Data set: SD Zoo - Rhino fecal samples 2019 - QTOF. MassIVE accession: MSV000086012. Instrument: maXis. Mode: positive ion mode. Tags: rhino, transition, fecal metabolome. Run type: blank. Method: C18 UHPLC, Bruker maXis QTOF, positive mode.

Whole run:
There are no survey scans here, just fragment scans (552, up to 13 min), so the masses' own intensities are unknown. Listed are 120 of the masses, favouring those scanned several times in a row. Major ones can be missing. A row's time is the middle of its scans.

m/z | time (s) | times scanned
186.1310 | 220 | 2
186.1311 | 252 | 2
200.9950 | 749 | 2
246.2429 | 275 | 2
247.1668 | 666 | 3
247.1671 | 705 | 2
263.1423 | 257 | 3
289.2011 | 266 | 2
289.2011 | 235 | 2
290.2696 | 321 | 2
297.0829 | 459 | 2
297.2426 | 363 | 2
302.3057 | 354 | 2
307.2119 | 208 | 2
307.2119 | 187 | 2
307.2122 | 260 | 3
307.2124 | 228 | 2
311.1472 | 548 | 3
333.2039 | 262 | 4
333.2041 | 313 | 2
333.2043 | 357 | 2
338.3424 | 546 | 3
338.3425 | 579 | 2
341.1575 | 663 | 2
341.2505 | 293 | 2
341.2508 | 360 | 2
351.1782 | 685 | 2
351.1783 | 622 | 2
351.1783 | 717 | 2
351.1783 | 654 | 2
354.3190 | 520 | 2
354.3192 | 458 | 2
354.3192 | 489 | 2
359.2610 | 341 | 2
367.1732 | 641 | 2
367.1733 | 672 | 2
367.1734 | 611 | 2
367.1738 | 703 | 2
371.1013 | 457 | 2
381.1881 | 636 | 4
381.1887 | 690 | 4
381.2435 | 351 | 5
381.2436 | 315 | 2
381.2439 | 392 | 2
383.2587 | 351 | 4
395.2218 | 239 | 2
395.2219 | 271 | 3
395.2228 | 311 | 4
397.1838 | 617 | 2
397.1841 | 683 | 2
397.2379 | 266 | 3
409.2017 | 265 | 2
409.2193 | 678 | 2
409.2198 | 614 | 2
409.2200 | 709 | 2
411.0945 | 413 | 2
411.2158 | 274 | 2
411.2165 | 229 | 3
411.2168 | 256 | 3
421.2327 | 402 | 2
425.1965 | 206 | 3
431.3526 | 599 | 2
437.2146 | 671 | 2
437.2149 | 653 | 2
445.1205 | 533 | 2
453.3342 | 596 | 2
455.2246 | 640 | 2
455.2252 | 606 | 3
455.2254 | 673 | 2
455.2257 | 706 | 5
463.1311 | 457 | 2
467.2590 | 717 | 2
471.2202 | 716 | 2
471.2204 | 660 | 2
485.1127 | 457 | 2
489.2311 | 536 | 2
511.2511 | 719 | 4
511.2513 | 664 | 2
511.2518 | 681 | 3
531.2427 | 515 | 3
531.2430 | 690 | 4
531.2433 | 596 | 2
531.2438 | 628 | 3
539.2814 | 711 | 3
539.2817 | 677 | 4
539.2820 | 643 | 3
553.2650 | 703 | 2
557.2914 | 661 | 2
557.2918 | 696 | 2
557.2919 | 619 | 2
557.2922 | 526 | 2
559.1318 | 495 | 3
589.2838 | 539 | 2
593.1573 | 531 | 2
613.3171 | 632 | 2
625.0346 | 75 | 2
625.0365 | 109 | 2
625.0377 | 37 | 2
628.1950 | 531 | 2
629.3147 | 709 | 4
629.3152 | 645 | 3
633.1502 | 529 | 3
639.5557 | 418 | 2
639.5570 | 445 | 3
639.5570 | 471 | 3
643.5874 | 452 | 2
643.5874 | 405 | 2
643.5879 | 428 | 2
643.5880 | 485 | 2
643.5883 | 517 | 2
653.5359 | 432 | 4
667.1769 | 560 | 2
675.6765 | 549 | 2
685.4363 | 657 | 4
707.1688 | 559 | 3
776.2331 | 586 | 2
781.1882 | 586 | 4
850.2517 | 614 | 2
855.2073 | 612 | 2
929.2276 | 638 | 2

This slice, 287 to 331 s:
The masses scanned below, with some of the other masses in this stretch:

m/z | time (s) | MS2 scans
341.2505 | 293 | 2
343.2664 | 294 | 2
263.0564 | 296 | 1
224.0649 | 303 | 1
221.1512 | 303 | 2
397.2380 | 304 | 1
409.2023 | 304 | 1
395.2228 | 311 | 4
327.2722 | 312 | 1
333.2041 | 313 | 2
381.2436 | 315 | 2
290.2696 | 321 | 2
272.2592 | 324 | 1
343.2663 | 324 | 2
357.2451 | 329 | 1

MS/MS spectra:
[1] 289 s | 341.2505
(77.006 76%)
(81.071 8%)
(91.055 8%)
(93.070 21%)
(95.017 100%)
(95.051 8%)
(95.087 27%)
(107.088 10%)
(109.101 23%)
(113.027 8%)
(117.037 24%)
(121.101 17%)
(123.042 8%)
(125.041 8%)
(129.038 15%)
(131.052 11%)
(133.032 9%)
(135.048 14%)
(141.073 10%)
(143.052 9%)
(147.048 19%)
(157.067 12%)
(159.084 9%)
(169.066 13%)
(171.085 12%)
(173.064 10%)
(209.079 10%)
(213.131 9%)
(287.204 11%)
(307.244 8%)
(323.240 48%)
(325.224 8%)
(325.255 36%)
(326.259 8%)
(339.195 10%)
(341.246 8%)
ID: Fragments: 323.240 C20H35OS+, 95.017 C2H7O2S+, 77.006 C2H5OS+. Likely formula C20H36O2S ([M+H]+, ion C20H37O2S+).
Candidates for C20H36O2S [M+H]+, with the chance of each: CCC=CCC=CCC=CCCCCCCCCS(=O)CCO (in silico): 0.14; not listed: 0.86

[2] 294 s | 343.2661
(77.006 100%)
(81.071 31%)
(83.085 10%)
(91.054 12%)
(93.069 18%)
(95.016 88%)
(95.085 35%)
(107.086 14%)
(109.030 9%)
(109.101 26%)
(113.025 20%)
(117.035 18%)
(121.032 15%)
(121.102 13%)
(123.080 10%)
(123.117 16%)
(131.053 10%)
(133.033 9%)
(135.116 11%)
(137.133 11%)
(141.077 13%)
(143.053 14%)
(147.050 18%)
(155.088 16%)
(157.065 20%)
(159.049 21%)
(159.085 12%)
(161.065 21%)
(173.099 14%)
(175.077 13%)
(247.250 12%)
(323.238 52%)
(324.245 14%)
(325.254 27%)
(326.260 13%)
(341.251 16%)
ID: Tentative formulas, best first: C20H39O2S+, score 0.10. Mass differences fit H2O to 325.254. Fragments with one fitting formula: 123.117 C9H15+, 121.102 C9H13+, 107.086 C8H11+, 95.085 C7H11+, 81.071 C6H9+.

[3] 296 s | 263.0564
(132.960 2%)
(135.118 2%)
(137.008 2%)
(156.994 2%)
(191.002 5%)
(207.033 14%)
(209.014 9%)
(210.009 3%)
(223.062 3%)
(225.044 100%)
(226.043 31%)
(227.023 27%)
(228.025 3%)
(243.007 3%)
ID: Likely siloxane background ion.

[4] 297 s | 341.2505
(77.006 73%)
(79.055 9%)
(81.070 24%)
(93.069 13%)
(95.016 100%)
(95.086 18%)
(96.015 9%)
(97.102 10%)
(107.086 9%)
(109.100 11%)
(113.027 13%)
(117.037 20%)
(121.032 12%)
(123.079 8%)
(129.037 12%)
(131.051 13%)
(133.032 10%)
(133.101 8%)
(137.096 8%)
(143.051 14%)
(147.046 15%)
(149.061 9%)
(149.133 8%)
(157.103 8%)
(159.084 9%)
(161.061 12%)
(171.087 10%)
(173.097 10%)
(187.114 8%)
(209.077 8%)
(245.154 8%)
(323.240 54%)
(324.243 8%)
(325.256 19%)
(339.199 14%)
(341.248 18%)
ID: Best ion formula, uncertain: C20H37O2S+. This scan alone may not settle the call.

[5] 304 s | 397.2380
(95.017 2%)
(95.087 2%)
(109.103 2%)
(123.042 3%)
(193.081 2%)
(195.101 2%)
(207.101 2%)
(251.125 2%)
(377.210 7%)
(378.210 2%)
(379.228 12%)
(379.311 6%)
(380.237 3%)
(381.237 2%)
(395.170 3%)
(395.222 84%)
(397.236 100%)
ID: Best ion formula, uncertain: C25H33O4+.

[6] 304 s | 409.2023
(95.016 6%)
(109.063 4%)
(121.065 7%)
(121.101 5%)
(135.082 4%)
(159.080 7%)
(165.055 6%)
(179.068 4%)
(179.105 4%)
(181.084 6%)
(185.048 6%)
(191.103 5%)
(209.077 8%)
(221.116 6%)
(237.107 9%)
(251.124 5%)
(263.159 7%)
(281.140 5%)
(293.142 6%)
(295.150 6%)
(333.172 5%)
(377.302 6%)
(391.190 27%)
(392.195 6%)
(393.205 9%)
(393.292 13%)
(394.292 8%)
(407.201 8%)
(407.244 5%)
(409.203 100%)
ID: Peaks explained: 391.190 C25H27O4+, 221.116 C13H17O3+, 159.080 C11H11O+. Best ion formula, uncertain: C25H29O5+.

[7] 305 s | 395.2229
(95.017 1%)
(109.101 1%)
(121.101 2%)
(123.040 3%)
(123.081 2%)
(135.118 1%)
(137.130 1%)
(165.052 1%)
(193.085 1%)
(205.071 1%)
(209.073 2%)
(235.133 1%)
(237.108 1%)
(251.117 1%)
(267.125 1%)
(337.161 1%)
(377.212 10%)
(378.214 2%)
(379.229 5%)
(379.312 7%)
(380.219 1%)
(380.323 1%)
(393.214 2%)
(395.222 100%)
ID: Mass differences fit H2O to 377.212. Fragments with one fitting formula: 135.118 C10H15+, 121.101 C9H13+.

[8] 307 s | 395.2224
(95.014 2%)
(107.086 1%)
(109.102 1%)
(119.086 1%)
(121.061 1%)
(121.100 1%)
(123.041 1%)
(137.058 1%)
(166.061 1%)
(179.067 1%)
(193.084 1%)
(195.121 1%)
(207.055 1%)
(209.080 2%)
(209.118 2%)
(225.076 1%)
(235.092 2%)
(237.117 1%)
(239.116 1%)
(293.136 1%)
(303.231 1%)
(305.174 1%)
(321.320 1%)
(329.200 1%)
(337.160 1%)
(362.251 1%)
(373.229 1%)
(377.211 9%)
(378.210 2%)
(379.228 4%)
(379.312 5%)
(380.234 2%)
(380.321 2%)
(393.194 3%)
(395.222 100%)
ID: Mass differences fit H2O to 377.211. Fragments with one fitting formula: 119.086 C9H11+, 109.102 C8H13+, 107.086 C8H11+.

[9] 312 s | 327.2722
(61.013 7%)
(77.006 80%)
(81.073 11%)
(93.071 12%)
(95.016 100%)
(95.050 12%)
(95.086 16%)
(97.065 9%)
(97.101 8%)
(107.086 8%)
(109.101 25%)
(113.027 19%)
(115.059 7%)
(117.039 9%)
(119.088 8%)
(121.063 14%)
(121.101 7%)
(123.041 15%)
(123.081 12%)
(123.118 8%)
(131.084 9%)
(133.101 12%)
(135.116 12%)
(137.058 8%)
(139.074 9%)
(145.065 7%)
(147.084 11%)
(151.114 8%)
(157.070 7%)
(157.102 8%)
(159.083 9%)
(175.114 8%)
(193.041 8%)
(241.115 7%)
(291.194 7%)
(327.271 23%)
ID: Fragments with one fitting formula: 123.118 C9H15+, 109.101 C8H13+, 107.086 C8H11+, 95.086 C7H11+, 93.071 C7H9+.

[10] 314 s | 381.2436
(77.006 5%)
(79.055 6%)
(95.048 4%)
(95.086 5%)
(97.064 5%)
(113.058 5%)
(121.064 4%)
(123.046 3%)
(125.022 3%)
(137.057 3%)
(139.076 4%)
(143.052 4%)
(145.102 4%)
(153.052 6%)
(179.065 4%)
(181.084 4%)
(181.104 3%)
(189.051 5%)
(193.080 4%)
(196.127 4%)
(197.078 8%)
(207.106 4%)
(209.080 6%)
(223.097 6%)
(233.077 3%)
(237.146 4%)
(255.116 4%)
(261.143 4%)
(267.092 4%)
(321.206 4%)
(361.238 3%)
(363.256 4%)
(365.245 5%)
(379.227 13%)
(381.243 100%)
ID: Mass differences fit HF to 361.238. Fragments with one fitting formula: 145.102 C11H13+, 95.086 C7H11+, 79.055 C6H7+.

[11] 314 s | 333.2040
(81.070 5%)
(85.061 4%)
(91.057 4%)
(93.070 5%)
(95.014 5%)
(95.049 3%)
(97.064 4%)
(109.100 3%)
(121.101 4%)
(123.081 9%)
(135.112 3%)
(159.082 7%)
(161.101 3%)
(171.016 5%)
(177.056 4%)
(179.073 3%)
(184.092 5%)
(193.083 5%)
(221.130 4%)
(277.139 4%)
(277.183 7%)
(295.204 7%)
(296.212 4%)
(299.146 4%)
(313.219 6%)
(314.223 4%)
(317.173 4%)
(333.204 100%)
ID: Assigned product ions: 159.082 C11H11O+, 123.081 C8H11O+, 93.070 C7H9+, 81.070 C6H9+. Best ion formula, uncertain: C18H30NaO4+.

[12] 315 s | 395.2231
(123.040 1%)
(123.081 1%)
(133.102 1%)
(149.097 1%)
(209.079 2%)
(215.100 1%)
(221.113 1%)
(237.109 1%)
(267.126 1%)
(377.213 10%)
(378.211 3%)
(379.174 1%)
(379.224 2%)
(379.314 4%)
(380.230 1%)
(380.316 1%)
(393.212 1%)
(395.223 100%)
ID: Mass differences fit H2O to 377.213. Fragments with one fitting formula: 149.097 C10H13O+, 133.102 C10H13+, 123.081 C8H11O+.

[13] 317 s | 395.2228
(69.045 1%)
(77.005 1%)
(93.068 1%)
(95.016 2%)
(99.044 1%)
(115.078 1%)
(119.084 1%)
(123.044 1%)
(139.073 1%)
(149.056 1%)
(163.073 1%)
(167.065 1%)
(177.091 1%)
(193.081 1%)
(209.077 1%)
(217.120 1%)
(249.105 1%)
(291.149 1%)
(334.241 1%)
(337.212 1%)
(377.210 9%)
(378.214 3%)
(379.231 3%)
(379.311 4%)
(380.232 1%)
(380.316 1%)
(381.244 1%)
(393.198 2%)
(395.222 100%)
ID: Mass differences fit H2O to 377.210. Fragments with one fitting formula: 69.045 C3H5N2+.

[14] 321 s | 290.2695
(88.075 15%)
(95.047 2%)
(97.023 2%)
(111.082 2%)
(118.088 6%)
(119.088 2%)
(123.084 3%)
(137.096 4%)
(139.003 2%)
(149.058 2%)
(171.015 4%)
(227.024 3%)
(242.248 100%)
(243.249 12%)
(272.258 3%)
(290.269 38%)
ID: Assigned product ions: 242.248 C15H32NO+, 118.088 C5H12NO2+, 88.075 C4H10NO+. Likely formula C16H35NO3 ([M+H]+, ion C16H36NO3+). Likely class: Organonitrogen compounds.
Candidates for C16H35NO3 [M+H]+, with the chance of each: N,N-bis(2-hydroxyethyl)dodecan-1-amine oxide, CCCCCCCCCCCC[N+]([O-])(CCO)CCO: 0.46; not listed: 0.54

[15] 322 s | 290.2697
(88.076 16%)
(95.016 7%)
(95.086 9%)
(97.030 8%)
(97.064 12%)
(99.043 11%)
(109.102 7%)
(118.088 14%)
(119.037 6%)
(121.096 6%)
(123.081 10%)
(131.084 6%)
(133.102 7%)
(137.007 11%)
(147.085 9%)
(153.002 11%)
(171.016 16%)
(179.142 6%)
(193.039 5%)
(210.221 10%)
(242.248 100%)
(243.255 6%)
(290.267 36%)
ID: Likely formula C16H35NO3 ([M+H]+, ion C16H36NO3+). This scan alone may not settle the call.
Candidates for C16H35NO3 [M+H]+, with the chance of each: N,N-bis(2-hydroxyethyl)dodecan-1-amine oxide, CCCCCCCCCCCC[N+]([O-])(CCO)CCO: 0.42; not listed: 0.58

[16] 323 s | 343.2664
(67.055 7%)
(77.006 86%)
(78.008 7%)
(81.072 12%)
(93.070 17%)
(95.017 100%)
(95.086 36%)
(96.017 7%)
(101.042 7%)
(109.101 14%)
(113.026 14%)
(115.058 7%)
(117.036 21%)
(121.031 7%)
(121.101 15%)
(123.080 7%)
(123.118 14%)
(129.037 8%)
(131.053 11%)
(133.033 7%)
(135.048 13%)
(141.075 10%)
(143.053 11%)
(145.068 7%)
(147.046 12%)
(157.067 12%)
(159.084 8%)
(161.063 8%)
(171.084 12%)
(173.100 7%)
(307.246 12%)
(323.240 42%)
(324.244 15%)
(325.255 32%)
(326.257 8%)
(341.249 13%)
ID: Tentative formulas, best first: C20H39O2S+, score 0.67. Top candidate: [M+H]+ of C20H38O2S. If C20H39O2S+: assigned product ions: 325.255 C20H37OS+, 95.086 C7H11+, 95.017 C2H7O2S+, 77.006 C2H5OS+. Mass differences fit H2O to 325.255, 2 H2O to 307.246.

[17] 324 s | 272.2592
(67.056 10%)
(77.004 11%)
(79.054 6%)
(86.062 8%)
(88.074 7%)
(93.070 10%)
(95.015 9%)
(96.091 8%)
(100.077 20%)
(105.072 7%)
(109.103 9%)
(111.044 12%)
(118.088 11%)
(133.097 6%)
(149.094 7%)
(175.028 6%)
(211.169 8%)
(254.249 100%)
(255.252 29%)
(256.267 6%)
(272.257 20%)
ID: Likely formula C16H33NO2 ([M+H]+, ion C16H34NO2+). This scan alone may not settle the call.

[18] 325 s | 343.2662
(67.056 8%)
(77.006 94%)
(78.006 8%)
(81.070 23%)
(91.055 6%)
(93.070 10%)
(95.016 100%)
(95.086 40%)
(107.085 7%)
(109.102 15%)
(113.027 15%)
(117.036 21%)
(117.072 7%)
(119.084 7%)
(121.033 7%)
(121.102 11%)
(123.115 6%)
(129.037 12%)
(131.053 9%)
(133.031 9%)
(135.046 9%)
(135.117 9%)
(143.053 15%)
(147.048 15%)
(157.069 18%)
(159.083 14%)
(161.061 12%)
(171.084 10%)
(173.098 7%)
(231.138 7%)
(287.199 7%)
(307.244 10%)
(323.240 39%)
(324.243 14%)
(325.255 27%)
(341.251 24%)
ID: Tentative formulas, best first: C20H39O2S+, score 0.22. Mass differences fit H2O to 325.255. Fragments with one fitting formula: 121.102 C9H13+, 109.102 C8H13+, 95.086 C7H11+, 93.070 C7H9+, 81.070 C6H9+.

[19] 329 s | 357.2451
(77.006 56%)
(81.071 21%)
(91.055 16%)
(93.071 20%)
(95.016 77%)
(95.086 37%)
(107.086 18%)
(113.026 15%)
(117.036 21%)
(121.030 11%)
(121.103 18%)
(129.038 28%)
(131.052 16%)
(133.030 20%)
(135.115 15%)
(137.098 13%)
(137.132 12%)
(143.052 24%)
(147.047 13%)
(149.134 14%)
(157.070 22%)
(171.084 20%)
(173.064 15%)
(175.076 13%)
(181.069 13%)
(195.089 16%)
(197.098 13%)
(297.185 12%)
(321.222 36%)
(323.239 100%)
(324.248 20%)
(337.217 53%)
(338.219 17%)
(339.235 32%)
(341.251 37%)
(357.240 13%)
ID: Tentative formulas, best first: C20H37O3S+, score 0.17. Mass differences fit H2O to 339.235, 2 H2O to 321.222. Fragments with one fitting formula: 107.086 C8H11+, 95.086 C7H11+, 93.071 C7H9+, 91.055 C7H7+, 81.071 C6H9+.

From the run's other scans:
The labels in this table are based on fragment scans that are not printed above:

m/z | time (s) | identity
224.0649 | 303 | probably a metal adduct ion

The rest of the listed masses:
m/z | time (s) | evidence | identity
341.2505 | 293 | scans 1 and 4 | probably C20H36O2S [M+H]+
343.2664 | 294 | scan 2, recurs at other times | no label (perhaps background, or a peak's tail)
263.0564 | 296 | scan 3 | probably a siloxane background ion
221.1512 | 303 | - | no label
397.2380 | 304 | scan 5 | tentatively C25H33O4+
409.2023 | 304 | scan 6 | tentatively C25H29O5+
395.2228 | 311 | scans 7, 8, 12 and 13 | no label
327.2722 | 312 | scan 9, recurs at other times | no label (perhaps background, or a peak's tail)
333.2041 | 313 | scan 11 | tentatively C18H30NaO4+
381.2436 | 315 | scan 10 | no label
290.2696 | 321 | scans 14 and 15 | probably C16H35NO3 [M+H]+
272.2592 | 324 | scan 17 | probably C16H33NO2 [M+H]+
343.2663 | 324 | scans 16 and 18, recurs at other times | no label (perhaps background, or a peak's tail)
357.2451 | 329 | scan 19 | no label